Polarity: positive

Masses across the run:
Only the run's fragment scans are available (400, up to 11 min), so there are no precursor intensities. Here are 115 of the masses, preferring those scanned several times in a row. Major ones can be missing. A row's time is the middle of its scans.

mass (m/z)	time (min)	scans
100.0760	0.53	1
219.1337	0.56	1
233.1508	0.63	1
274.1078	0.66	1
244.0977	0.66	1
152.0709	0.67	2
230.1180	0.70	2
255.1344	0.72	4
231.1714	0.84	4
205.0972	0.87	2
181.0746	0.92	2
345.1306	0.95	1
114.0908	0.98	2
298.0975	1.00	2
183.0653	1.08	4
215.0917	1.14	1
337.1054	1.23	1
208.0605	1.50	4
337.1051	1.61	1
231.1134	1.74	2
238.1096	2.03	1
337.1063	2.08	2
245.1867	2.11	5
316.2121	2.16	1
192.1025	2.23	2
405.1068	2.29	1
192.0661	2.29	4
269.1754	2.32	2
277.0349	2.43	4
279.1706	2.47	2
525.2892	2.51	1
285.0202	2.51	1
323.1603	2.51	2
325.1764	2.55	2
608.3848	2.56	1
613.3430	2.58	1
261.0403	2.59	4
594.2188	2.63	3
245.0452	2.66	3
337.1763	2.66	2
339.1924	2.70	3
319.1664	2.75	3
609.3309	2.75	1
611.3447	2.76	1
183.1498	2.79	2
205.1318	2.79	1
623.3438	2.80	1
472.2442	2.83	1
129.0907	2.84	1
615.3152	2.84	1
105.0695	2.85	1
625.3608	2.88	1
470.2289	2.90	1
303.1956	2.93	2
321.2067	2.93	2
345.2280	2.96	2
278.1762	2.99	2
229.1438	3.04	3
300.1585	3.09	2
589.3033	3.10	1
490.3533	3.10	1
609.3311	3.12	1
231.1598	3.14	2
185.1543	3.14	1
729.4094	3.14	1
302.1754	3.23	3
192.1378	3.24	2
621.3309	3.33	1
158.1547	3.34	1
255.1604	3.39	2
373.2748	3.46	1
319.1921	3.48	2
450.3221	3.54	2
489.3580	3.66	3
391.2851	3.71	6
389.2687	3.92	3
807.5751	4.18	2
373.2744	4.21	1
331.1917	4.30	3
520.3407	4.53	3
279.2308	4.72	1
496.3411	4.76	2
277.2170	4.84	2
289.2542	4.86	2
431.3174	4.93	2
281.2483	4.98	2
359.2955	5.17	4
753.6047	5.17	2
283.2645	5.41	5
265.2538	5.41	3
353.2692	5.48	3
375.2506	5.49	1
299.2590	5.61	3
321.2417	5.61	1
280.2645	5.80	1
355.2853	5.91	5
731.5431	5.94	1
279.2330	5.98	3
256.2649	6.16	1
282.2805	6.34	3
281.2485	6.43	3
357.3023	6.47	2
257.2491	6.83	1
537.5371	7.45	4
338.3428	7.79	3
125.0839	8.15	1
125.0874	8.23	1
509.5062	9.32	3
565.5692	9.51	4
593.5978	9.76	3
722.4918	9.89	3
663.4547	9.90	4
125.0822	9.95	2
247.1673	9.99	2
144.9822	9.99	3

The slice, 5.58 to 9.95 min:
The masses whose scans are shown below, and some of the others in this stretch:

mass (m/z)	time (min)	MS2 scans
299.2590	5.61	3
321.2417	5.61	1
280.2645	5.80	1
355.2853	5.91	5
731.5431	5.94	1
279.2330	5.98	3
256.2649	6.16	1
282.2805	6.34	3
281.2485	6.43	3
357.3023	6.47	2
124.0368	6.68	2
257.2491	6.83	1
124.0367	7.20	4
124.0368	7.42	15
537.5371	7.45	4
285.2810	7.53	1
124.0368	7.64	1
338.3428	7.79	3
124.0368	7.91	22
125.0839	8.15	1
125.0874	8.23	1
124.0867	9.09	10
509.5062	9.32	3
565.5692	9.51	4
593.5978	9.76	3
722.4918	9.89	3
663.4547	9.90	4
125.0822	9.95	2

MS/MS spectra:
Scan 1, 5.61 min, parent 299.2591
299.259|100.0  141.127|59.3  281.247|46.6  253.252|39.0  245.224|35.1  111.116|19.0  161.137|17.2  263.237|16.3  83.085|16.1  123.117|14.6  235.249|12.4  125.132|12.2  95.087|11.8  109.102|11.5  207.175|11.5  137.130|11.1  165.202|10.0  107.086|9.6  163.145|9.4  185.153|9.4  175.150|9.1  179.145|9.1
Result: The ion is C18H35O3+. Confidence 1.00.
Annotated peaks:
- 83.085 C6H11+
- 107.086 C8H11+
- 109.102 C8H13+
- 111.116 C8H15+
- 123.117 C9H15+
- 125.132 C9H17+
- 141.127 C9H17O+
- 185.153 C11H21O2+
- 245.224 C18H29+ loss of 3 H2O
- 253.252 C17H33O+ loss of CH2O2
- 263.237 C18H31O+ loss of 2 H2O
- 281.247 C18H33O2+ loss of H2O
- 299.259 C18H35O3+ (precursor)

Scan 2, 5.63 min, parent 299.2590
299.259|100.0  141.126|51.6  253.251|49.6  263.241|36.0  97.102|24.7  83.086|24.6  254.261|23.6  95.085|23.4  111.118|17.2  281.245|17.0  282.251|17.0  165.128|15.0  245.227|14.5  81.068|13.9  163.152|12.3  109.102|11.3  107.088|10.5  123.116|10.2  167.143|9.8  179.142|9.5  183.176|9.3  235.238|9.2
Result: Likely formula C18H34O3 ([M+H]+, ion C18H35O3+).

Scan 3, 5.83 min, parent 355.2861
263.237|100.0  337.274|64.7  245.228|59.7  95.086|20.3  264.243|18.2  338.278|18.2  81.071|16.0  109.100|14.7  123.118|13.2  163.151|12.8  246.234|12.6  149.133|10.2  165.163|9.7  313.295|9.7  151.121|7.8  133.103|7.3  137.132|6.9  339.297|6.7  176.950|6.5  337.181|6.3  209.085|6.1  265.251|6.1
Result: Tentative: MG 18:2 (C21H38O4, [M+H]+).
Annotated peaks:
- 81.071 C6H9+
- 95.086 C7H11+
- 137.132 C10H17+
- 149.133 C11H17+
- 165.163 C12H21+
- 245.228 C18H29+
- 263.237 C18H31O+ loss of C3H8O3
- 265.251 C18H33O+ loss of C3H6O3
- 337.274 C21H37O3+ loss of H2O

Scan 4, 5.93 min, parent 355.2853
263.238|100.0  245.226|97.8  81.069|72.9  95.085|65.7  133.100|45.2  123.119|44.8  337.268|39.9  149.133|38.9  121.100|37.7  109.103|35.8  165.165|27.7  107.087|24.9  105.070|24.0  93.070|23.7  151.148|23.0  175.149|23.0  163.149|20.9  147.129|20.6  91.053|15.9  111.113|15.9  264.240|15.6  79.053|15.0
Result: Level 3: C21H38O4 | [M+H]+ | MG 18:2 or isomer. The chain is known only by its carbons and double bonds.
Annotated peaks:
- 79.053 C6H7+
- 81.069 C6H9+
- 91.053 C7H7+
- 93.070 C7H9+
- 95.085 C7H11+
- 105.070 C8H9+
- 121.100 C9H13+
- 149.133 C11H17+
- 151.148 C11H19+
- 163.149 C12H19+
- 175.149 C13H19+
- 245.226 C18H29+
- 263.238 C18H31O+ loss of C3H8O3

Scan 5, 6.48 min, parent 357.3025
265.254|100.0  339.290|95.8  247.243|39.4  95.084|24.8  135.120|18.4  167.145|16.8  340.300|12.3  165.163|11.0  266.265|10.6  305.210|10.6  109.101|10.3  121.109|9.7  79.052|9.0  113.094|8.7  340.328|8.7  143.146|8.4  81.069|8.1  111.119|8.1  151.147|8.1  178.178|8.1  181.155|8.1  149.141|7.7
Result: Likely formula C21H40O4 ([M+H]+, ion C21H41O4+). This scan alone may not settle the call. Confidence 0.73.
Annotated peaks:
- 81.069 C6H9+
- 95.084 C7H11+
- 109.101 C8H13+
- 151.147 C11H19+
- 165.163 C12H21+
- 247.243 C18H31+
- 265.254 C18H33O+ loss of C3H8O3
- 339.290 C21H39O3+ loss of H2O

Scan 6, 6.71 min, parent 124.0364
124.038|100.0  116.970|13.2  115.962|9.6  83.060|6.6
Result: Best ion formula, uncertain: C4H7NNaO2+. This scan alone may not settle the call.

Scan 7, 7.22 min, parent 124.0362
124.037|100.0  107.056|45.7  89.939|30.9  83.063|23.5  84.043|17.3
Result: Best ion formula, uncertain: C4H7NNaO2+. This scan alone may not settle the call.

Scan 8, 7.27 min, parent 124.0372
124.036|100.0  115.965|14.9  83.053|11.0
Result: Best ion formula, uncertain: C4H7NNaO2+. This scan alone may not settle the call.

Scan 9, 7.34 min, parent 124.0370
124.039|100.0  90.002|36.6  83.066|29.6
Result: Best ion formula, uncertain: C4H7NNaO2+. This scan alone may not settle the call.

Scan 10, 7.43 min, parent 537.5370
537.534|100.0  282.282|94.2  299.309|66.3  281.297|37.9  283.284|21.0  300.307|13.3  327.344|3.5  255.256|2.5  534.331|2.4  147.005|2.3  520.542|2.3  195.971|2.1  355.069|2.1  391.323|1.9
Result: The ion is C34H69N2O2+. This scan alone may not settle the call. Much of the strong signal is not assigned to this ion.

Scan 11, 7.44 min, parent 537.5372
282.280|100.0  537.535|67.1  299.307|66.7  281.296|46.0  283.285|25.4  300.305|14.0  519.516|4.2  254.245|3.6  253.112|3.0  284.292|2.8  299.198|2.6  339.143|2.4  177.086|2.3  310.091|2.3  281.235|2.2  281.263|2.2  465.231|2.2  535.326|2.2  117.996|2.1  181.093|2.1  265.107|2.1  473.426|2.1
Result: [M+H]+ of C34H68N2O2; a weak lead is N-[2-(hexadecanoylamino)ethyl]hexadecanamide, CCCCCCCCCCCCCCCC(=O)NCCNC(=O)CCCCCCCCCCCCCCC or something close to it. This scan alone may not settle the call. Confidence 0.60.
Annotated peaks:
- 281.296 C18H37N2+
- 282.280 C18H36NO+
- 299.307 C18H39N2O+
- 537.535 C34H69N2O2+ (precursor)

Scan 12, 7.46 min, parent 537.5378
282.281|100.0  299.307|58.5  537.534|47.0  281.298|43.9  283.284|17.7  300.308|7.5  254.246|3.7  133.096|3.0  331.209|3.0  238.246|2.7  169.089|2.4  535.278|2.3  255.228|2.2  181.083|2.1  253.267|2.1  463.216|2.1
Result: [M+H]+ of C34H68N2O2; a weak lead is N-[2-(hexadecanoylamino)ethyl]hexadecanamide, CCCCCCCCCCCCCCCC(=O)NCCNC(=O)CCCCCCCCCCCCCCC or something close to it. Confidence 0.62. Likely class: Fatty Acyls. This scan alone may not settle the call.
Annotated peaks:
- 282.281 C18H36NO+
- 299.307 C18H39N2O+
- 537.534 C34H69N2O2+ (precursor)

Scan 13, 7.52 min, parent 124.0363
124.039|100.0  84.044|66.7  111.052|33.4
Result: Best ion formula, uncertain: C4H7NNaO2+. This scan alone may not settle the call. Confidence 0.63.
Annotated peaks:
- 84.044 C4H6NO+ loss of HNaO
Candidates for C4H7NO2 [M+Na]+, with the chance of each:
- 2-aminocyclopropane-1-carboxylic acid, NC1CC1C(=O)O: 0.14
- other: 0.86

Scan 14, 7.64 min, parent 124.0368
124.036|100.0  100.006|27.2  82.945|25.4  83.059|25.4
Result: Best ion formula, uncertain: C4H7NNaO2+. This scan alone may not settle the call.

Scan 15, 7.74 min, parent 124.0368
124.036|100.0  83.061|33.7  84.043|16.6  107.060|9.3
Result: Best ion formula, uncertain: C4H7NNaO2+. This scan alone may not settle the call.

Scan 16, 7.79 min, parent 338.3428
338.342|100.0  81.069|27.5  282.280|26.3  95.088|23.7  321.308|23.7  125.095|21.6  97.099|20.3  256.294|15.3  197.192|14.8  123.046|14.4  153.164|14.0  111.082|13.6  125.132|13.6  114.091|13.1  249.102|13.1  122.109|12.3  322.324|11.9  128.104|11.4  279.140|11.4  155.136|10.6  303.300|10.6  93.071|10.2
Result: Best ion formula, uncertain: C22H44NO+.

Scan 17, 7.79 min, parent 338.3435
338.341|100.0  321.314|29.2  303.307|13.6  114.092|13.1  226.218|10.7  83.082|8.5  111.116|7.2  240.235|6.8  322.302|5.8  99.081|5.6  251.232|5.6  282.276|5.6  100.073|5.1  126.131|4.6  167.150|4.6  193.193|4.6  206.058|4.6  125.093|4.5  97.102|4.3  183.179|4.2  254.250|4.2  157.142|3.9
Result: A weak lead: FA 22:1 amide, C22H43NO, [M+H]+.

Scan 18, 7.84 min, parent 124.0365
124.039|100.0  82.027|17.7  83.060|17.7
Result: Best ion formula, uncertain: C4H7NNaO2+. This scan alone may not settle the call. Confidence 0.62.
Annotated peaks:
- 82.027 C2H5NNaO+ loss of C2H2O

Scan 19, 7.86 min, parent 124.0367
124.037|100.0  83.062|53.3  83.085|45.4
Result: Best ion formula, uncertain: C4H7NNaO2+. This scan alone may not settle the call.

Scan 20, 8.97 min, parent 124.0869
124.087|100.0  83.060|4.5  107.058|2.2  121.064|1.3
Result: The ion is C6H10N3+. Confidence 1.00.
Annotated peaks:
- 83.060 C4H7N2+ loss of C2H3N
- 124.087 C6H10N3+ (precursor)

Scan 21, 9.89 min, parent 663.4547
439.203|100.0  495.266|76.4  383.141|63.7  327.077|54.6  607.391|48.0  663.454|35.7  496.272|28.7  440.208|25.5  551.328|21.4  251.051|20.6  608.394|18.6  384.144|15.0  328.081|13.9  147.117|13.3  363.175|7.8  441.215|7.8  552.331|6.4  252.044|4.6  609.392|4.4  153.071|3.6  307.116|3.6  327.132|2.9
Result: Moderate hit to Tris(2,4-di-tert-butylphenyl)phosphate, CC(C)(C)c1ccc(OP(=O)(Oc2ccc(C(C)(C)C)cc2C(C)(C)C)Oc2ccc(C(C)(C)C)cc2C(C)(C)C)c(C(C)(C)C)c1; C42H63O4P as [M+H]+. The formula is firmer than the structure.
Annotated peaks:
- 327.077 C18H16O4P+
- 383.141 C22H24O4P+
- 439.203 C26H32O4P+
- 495.266 C30H40O4P+
- 551.328 C34H48O4P+
- 607.391 C38H56O4P+ loss of C4H8
- 663.454 C42H64O4P+ (precursor)

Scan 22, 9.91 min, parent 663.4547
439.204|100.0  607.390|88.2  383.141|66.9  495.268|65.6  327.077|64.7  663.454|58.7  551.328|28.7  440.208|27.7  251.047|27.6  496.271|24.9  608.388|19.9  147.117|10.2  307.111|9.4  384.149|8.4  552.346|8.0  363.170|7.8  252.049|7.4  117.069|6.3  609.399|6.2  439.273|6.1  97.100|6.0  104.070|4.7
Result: Formula C42H63O4P, ion [M+H]+. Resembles Tris(2,4-di-tert-butylphenyl)phosphate (C(C)(C)(C)c1ccc(OP(=O)(Oc2ccc(C(C)(C)C)cc2C(C)(C)C)Oc2ccc(C(C)(C)C)cc2C(C)(C)C)c(C(C)(C)C)c1) but not peak for peak; possibly an isomer.
Annotated peaks:
- 327.077 C18H16O4P+
- 383.141 C22H24O4P+
- 439.204 C26H32O4P+
- 495.268 C30H40O4P+
- 551.328 C34H48O4P+
- 607.390 C38H56O4P+ loss of C4H8
- 663.454 C42H64O4P+ (precursor)

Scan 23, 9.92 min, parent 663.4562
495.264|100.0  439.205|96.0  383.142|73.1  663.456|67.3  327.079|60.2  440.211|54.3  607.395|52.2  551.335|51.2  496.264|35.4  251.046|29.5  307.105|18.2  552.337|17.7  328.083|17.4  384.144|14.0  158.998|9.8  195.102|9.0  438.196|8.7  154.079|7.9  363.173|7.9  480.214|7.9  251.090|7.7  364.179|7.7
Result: Formula C42H63O4P, ion [M+H]+. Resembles Tris(2,4-di-tert-butylphenyl)phosphate (CC(C)(C)c1ccc(OP(=O)(Oc2ccc(C(C)(C)C)cc2C(C)(C)C)Oc2ccc(C(C)(C)C)cc2C(C)(C)C)c(C(C)(C)C)c1) but not peak for peak; possibly an isomer.
Annotated peaks:
- 383.142 C22H24O4P+
- 439.205 C26H32O4P+
- 440.211 C26H33O4P+•
- 495.264 C30H40O4P+
- 663.456 C42H64O4P+ (precursor)

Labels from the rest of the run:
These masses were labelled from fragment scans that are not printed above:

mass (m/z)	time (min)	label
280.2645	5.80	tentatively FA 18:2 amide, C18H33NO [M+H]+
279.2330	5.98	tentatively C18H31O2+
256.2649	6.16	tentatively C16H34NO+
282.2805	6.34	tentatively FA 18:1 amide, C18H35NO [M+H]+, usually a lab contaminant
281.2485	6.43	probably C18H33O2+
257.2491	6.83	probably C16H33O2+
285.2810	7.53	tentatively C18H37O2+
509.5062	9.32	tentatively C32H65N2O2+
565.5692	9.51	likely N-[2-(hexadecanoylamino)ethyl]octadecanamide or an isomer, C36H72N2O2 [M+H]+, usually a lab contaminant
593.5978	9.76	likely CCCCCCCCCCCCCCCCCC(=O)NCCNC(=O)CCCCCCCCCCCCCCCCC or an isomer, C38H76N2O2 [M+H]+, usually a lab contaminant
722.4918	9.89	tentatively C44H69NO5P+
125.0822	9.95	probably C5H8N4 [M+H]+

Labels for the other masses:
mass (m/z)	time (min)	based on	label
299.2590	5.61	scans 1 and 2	probably C18H34O3 [M+H]+
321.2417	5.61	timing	probably [M+Na]+ of the molecule that gives 299.2590 (C18H34O3)
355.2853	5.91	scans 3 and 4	tentatively MG 18:2 or an isomer, C21H38O4 [M+H]+
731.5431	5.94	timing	probably [2M+Na]+ of the molecule that gives 355.2853 (tentatively MG 18:2 or an isomer)
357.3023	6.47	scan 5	probably C21H40O4 [M+H]+
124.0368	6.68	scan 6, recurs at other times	tentatively C4H7NNaO2+ (perhaps background, or a peak's tail)
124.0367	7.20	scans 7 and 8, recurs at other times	tentatively C4H7NNaO2+ (perhaps background, or a peak's tail)
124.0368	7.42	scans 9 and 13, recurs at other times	tentatively C4H7NNaO2+ (perhaps background, or a peak's tail)
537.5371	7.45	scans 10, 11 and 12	tentatively N-[2-(hexadecanoylamino)ethyl]hexadecanamide or an isomer, C34H68N2O2 [M+H]+, usually a lab contaminant
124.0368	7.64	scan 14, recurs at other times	tentatively C4H7NNaO2+ (perhaps background, or a peak's tail)
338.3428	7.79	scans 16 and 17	tentatively FA 22:1 amide, C22H43NO [M+H]+, usually a lab contaminant
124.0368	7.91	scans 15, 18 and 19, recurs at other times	tentatively C4H7NNaO2+ (perhaps background, or a peak's tail)
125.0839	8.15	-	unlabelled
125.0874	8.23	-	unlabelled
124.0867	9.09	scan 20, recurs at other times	C6H10N3+ (perhaps background, or a peak's tail)
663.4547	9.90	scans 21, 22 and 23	tentatively Tris(2,4-di-tert-butylphenyl)phosphate or an isomer, C42H63O4P [M+H]+, usually a lab contaminant

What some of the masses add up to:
- At 5.61 min, 2 masses probably come from one molecule, C18H34O3: 299.2590 [M+H]+ and 321.2417 [M+Na]+.
- At 5.91 min, 2 masses probably come from one molecule, tentatively MG 18:2 or an isomer (C21H38O4): 355.2853 [M+H]+ and 731.5431 [2M+Na]+.